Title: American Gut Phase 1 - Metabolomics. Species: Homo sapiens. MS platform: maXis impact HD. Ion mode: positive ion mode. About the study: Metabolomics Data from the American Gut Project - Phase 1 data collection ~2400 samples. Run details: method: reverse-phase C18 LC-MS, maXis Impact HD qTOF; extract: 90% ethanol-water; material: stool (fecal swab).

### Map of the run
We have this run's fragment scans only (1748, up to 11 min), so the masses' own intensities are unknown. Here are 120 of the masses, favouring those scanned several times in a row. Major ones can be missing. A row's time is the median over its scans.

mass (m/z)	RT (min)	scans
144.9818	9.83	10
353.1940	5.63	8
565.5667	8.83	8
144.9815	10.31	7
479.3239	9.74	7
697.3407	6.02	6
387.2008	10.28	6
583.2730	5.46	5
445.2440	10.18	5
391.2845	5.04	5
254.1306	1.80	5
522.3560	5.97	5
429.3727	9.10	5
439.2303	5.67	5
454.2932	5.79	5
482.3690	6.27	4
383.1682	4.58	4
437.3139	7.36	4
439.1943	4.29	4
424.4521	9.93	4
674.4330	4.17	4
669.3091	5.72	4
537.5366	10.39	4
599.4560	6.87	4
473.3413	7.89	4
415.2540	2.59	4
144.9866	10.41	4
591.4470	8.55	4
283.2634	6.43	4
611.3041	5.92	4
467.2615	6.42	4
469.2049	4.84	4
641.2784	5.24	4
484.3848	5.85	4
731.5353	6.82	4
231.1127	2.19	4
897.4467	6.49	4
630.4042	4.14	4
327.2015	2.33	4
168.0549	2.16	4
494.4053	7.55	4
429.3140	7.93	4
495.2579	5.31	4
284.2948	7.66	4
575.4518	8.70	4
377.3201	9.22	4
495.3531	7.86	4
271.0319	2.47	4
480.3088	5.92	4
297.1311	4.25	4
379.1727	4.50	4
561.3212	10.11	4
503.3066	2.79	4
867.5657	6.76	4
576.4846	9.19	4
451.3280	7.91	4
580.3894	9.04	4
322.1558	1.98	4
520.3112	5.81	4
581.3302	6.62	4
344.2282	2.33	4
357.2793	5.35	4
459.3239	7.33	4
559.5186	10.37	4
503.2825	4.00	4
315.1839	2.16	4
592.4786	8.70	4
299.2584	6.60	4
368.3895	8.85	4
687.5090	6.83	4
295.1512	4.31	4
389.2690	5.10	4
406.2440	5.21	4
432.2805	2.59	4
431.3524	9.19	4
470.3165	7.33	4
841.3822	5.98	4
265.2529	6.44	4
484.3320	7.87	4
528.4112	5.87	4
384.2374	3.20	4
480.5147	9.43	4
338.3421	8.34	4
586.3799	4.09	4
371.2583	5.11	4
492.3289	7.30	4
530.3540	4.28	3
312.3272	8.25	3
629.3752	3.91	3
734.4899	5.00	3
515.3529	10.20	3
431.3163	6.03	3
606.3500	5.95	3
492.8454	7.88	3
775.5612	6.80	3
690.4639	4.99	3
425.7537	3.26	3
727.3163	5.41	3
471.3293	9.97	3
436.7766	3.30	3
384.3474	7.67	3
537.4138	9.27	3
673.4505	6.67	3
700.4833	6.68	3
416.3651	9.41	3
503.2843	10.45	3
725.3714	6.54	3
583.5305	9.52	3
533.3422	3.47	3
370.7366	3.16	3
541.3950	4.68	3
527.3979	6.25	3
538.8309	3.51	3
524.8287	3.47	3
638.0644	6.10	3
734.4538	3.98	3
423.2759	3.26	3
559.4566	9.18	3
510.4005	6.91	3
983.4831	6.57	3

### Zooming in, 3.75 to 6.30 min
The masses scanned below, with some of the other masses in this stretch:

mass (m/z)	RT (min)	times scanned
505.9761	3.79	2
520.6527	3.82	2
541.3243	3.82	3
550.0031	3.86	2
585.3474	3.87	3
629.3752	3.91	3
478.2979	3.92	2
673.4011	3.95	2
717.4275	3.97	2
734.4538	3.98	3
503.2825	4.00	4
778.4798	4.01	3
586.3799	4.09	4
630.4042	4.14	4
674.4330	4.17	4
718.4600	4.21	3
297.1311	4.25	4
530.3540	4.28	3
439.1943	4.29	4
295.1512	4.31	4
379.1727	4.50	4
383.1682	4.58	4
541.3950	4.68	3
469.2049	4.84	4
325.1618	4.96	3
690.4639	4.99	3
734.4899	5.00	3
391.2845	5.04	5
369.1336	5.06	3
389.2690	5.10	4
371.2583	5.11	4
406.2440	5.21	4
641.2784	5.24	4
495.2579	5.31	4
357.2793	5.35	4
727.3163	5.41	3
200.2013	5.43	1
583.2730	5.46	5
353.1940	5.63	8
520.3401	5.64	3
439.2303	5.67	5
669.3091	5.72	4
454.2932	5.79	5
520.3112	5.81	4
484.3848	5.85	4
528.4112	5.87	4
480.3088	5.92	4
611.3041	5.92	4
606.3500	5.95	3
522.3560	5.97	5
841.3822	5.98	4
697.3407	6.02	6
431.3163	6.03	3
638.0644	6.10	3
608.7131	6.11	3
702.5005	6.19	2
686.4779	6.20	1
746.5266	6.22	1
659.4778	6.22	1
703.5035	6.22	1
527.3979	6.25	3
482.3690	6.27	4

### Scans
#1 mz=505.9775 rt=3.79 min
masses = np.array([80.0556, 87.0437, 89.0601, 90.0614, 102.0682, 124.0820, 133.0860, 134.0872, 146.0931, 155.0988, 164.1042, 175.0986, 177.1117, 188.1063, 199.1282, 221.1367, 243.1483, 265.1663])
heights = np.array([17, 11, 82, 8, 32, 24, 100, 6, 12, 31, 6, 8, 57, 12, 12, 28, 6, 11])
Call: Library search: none. No confident formula. Fragments with one fitting formula: 89.0601 C4H9O2+, 87.0437 C4H7O2+. Often a marker: 89.0601 (polyethylene glycol unit); isomers are possible.

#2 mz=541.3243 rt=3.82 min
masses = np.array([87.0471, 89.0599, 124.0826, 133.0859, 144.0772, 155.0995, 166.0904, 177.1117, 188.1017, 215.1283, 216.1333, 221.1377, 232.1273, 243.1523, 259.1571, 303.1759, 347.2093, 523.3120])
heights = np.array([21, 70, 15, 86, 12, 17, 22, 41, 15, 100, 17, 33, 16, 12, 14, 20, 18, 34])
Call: C25H49O12+; most likely C25H48O12 as [M+H]+. No structure assigned. A better scan would help confirm this. Estimated probability 0.84.
Candidates for C25H48O12 [M+H]+, with the chance of each:
  O=C(O)CCCCCCCC(=O)OCCOCCOCCOCCOCCOCCOCCOCCO (in silico) (0.15)
  none of these (0.85)

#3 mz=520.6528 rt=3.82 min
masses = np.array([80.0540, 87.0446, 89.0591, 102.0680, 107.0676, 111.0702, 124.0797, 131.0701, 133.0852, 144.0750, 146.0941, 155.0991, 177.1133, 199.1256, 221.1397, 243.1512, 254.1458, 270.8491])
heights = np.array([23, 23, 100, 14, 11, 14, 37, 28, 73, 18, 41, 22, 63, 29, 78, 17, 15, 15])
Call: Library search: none. No confident formula. Fragments with one fitting formula: 89.0591 C4H9O2+, 87.0446 C4H7O2+. Often a marker: 89.0591 (polyethylene glycol unit); isomers are possible.

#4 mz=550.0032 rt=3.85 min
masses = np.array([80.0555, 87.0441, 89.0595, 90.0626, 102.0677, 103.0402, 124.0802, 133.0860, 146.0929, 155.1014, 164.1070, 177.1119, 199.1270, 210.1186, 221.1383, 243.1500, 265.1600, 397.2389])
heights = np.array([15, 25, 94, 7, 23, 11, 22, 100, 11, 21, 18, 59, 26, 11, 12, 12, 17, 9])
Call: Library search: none. No confident formula. Fragments with one fitting formula: 164.1070 C10H14NO+, 89.0595 C4H9O2+, 87.0441 C4H7O2+. Often a marker: 89.0595 (polyethylene glycol unit); isomers are possible.

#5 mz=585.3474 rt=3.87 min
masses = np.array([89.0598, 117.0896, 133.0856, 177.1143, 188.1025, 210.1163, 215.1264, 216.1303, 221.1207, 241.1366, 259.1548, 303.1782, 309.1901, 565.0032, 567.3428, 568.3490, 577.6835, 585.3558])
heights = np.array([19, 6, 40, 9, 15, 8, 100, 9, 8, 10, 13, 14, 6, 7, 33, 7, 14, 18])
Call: Tentative composition C27H53O13+. A better scan would help confirm this. Estimated probability 0.73.
Candidates for C27H52O13 [M+H]+, with the chance of each:
  C#CCOCCOCCOCCOCCOCCOCCOCCOCCOCCOCCOCCOCCO (0.24)
  none of these (0.76)

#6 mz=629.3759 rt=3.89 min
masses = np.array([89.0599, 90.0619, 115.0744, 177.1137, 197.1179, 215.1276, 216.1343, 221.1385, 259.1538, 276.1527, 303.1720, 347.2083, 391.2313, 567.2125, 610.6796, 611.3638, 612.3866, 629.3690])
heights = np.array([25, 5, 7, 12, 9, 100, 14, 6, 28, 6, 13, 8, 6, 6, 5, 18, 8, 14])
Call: C29H57O14+; most likely C29H56O14 as [M+H]+. No structure assigned. A better scan would help confirm this. Estimated probability 0.72.
Candidates for C29H56O14 [M+H]+, with the chance of each:
  C#CCOCCOCCOCCOCCOCCOCCOCCOCCOCCOCCOCCOCCOCCO (0.31)
  none of these (0.69)

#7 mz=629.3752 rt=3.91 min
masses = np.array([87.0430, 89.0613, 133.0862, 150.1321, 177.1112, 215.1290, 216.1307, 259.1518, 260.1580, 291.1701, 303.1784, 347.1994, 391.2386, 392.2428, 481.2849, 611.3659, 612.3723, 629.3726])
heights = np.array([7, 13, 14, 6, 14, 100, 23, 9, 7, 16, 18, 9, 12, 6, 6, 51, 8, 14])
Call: Tentative composition C29H57O14+. A better scan would help confirm this.

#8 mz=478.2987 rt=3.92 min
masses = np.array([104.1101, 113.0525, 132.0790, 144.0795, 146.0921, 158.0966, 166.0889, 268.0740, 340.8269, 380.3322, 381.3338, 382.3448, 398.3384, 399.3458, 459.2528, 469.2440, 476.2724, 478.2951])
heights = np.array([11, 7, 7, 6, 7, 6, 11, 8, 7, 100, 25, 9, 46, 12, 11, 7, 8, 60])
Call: Tentative composition C27H44NO4S+. Estimated probability 0.59.

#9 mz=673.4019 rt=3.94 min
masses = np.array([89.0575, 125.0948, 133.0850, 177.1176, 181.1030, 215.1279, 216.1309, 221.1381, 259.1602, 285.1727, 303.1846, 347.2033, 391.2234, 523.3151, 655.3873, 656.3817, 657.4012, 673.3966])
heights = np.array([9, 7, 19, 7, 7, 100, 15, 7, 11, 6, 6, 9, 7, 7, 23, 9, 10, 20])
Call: Tentative composition C31H61O15+. A better scan would help confirm this. Estimated probability 0.74.

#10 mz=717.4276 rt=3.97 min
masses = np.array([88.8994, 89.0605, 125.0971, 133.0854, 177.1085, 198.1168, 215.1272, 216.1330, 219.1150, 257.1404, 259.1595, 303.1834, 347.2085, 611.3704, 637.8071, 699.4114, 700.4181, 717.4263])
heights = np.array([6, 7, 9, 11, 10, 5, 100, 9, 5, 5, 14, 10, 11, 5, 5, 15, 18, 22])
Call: Tentative composition C33H65O16+. A better scan would help confirm this. Estimated probability 0.74.

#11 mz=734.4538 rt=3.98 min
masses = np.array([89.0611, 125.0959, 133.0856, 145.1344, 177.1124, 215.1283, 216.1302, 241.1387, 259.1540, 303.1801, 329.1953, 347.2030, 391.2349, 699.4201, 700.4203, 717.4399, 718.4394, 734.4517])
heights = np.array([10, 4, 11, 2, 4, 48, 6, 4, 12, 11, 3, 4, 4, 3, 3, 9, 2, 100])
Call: C33H68NO16+; most likely C33H64O16 as [M+NH4]+. No structure assigned. Estimated probability 0.82.

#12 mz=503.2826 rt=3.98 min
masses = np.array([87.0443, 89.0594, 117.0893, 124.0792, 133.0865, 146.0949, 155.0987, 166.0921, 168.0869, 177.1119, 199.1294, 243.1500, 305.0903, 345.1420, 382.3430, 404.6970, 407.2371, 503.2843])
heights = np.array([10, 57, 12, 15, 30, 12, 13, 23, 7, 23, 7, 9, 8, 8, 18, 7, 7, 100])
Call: Tentative composition C23H44NaO10+. Another ion of the same compound would help confirm this.

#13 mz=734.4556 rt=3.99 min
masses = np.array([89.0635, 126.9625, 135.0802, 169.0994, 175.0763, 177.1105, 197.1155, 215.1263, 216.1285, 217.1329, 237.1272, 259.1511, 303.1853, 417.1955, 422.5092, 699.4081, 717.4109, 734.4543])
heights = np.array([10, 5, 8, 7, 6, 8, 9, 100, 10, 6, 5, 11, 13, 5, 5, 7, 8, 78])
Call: C33H68NO16+; most likely C33H64O16 as [M+NH4]+. No structure assigned. A better scan would help confirm this. Estimated probability 0.87.
Candidates for C33H64O16 [M+NH4]+, with the chance of each:
  O=C(O)CCCCCCCC(=O)OCCOCCOCCOCCOCCOCCOCCOCCOCCOCCOCCOCCO (in silico) (0.16)
  none of these (0.84)

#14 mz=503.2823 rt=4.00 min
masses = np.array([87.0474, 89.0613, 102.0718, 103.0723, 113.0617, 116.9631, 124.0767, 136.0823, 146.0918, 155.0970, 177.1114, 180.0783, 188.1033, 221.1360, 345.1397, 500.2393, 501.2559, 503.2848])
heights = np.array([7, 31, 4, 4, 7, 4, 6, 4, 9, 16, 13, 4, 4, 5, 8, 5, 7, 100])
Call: Tentative composition C23H44NaO10+. Another ion of the same compound would help confirm this.

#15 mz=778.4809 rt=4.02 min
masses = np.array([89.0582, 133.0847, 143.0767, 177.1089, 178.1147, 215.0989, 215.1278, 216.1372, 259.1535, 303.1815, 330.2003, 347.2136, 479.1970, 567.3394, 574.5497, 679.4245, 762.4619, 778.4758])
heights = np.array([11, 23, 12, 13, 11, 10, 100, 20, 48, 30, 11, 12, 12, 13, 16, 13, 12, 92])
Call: Ion formula C35H72NO17+; adduct and structure open. A better scan would help confirm this. Estimated probability 0.97.

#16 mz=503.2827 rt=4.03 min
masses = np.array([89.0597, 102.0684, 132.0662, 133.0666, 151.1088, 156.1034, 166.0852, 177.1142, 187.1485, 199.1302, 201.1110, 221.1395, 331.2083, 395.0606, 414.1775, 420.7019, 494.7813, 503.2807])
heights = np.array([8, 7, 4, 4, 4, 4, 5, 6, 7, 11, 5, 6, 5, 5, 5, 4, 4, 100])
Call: Tentative composition C23H44NaO10+. Another ion of the same compound would help confirm this.

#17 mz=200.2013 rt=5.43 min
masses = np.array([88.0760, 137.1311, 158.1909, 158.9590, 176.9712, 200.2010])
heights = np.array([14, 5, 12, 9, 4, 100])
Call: C12H26NO+; most likely C12H25NO as [M+H]+. No structure assigned. Estimated probability 0.90. Likely class: Carboxylic acids and derivatives.

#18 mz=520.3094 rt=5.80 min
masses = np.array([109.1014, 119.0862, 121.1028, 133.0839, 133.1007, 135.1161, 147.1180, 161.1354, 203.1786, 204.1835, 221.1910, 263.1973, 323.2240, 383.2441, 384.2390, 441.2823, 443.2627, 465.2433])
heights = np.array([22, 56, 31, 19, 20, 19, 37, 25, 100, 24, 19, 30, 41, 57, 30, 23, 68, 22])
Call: Ion formula C25H46NO10+; adduct and structure open. Estimated probability 0.99.

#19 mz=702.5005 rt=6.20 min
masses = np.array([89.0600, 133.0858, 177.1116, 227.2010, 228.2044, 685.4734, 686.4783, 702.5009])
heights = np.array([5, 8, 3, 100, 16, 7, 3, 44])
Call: [M+NH4]+ of C34H68O13; probably CCCCCCCCCCCC(=O)OCCOCCOCCOCCOCCOCCOCCOCCOCCOCCOCCO or a near isomer. Estimated probability 0.76. Likely class: Fatty Acyls.

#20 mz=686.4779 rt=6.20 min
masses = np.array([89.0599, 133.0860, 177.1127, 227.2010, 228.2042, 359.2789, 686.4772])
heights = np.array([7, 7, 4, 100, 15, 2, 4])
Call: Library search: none. No confident formula. Fragments with one fitting formula: 89.0599 C4H9O2+.

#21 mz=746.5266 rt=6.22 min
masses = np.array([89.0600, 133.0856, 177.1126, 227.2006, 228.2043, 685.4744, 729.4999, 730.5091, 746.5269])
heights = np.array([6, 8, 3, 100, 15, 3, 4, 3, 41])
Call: [M+NH4]+ of C36H72O14; probably CCCCCCCCCCCC(=O)OCCOCCOCCOCCOCCOCCOCCOCCOCCOCCOCCOCCO or a near isomer. Estimated probability 0.72. Likely class: Fatty Acyls.

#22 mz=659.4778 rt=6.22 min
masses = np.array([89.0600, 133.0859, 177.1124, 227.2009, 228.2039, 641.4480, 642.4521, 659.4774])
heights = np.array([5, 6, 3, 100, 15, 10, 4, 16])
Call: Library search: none. No confident formula. Fragments with one fitting formula: 89.0600 C4H9O2+.

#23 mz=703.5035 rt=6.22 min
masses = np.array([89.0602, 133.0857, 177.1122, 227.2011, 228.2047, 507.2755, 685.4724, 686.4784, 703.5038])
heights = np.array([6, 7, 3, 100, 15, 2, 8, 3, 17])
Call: C34H72NO13+; most likely C34H68O13 as [M+NH4]+. No structure assigned. What was isolated is the M+1 isotope of that ion. Estimated probability 0.77.

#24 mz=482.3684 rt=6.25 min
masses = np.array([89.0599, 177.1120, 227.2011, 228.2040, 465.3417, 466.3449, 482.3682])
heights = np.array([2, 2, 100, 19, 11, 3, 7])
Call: [M+NH4]+ of C24H48O8; probably CCCCCCCCCCCC(=O)OCCOCCOCCOCCOCCOCCO or a near isomer. Estimated probability 0.77. Likely class: Fatty Acyls.

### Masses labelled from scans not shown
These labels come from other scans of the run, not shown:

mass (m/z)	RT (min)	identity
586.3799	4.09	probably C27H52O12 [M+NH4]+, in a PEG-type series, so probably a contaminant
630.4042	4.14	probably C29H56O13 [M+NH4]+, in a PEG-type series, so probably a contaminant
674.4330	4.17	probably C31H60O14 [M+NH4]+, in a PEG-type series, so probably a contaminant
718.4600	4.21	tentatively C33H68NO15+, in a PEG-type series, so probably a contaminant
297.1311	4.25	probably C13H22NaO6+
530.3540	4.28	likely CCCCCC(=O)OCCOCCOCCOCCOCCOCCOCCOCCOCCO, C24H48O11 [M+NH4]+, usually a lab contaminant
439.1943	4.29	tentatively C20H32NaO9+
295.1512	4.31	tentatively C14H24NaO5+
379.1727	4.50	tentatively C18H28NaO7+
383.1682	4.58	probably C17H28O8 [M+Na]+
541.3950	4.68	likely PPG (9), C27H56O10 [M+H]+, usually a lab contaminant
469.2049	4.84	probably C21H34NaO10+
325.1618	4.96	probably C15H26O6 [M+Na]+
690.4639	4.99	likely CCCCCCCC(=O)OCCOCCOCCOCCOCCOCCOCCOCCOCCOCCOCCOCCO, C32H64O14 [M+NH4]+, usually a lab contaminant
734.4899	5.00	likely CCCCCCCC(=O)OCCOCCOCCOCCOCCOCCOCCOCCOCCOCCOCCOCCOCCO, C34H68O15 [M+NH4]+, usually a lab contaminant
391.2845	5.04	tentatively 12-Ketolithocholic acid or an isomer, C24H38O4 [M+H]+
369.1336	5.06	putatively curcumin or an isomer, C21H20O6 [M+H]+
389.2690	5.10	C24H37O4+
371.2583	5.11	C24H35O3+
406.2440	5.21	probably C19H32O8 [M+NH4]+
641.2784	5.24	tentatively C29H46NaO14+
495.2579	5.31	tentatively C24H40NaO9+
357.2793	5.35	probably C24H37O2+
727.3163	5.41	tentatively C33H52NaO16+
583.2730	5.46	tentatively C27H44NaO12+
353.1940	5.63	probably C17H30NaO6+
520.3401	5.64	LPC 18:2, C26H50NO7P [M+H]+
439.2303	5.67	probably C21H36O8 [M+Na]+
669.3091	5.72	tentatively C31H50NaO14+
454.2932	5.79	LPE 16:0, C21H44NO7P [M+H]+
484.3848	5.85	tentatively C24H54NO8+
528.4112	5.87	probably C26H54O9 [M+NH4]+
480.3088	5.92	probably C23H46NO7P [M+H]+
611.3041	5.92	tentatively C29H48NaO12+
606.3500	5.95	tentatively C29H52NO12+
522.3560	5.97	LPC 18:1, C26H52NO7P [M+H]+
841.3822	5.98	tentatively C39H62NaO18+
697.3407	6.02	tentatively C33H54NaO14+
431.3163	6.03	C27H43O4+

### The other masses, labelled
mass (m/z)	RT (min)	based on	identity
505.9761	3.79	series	likely a PEG-type polymer or detergent, in a series with steps of C2H4O
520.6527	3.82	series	likely a PEG-type polymer or detergent, in a series with steps of C2H4O
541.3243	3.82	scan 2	probably C25H48O12 [M+H]+, in a PEG-type series, so probably a contaminant
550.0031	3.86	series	likely a PEG-type polymer or detergent, in a series with steps of C2H4O
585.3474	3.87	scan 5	tentatively C27H53O13+, in a PEG-type series, so probably a contaminant
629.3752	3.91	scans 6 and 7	probably C29H56O14 [M+H]+, in a PEG-type series, so probably a contaminant
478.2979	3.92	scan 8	tentatively C27H44NO4S+
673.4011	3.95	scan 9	tentatively C31H61O15+, in a PEG-type series, so probably a contaminant
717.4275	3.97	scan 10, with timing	probably [M+H]+ of the molecule that gives 734.4538 (C33H64O16)
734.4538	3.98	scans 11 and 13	probably C33H64O16 [M+NH4]+
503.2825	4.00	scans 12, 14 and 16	tentatively C23H44NaO10+, in a PEG-type series, so probably a contaminant
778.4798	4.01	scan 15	probably C35H72NO17+
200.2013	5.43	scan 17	probably C12H25NO [M+H]+
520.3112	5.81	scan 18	C25H46NO10+
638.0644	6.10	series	likely a PEG-type polymer or detergent, in a series with steps of C2H4O
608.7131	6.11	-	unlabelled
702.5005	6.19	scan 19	likely CCCCCCCCCCCC(=O)OCCOCCOCCOCCOCCOCCOCCOCCOCCOCCOCCO or an isomer, C34H68O13 [M+NH4]+, usually a lab contaminant
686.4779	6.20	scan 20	unlabelled
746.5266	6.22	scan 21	likely CCCCCCCCCCCC(=O)OCCOCCOCCOCCOCCOCCOCCOCCOCCOCCOCCOCCO or an isomer, C36H72O14 [M+NH4]+, usually a lab contaminant
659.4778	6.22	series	likely a PEG-type polymer or detergent, in a series with steps of C2H4O
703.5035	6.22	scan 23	perhaps an isotope peak of C34H72NO13+, in a PEG-type series, so probably a contaminant
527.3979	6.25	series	likely a PEG-type polymer or detergent, in a series with steps of C2H4O
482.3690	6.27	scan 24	likely CCCCCCCCCCCC(=O)OCCOCCOCCOCCOCCOCCO or an isomer, C24H48O8 [M+NH4]+, usually a lab contaminant

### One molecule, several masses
- At 3.98 min, 2 masses probably come from one molecule, C33H64O16: 734.4538 [M+NH4]+ and 717.4275 [M+H]+.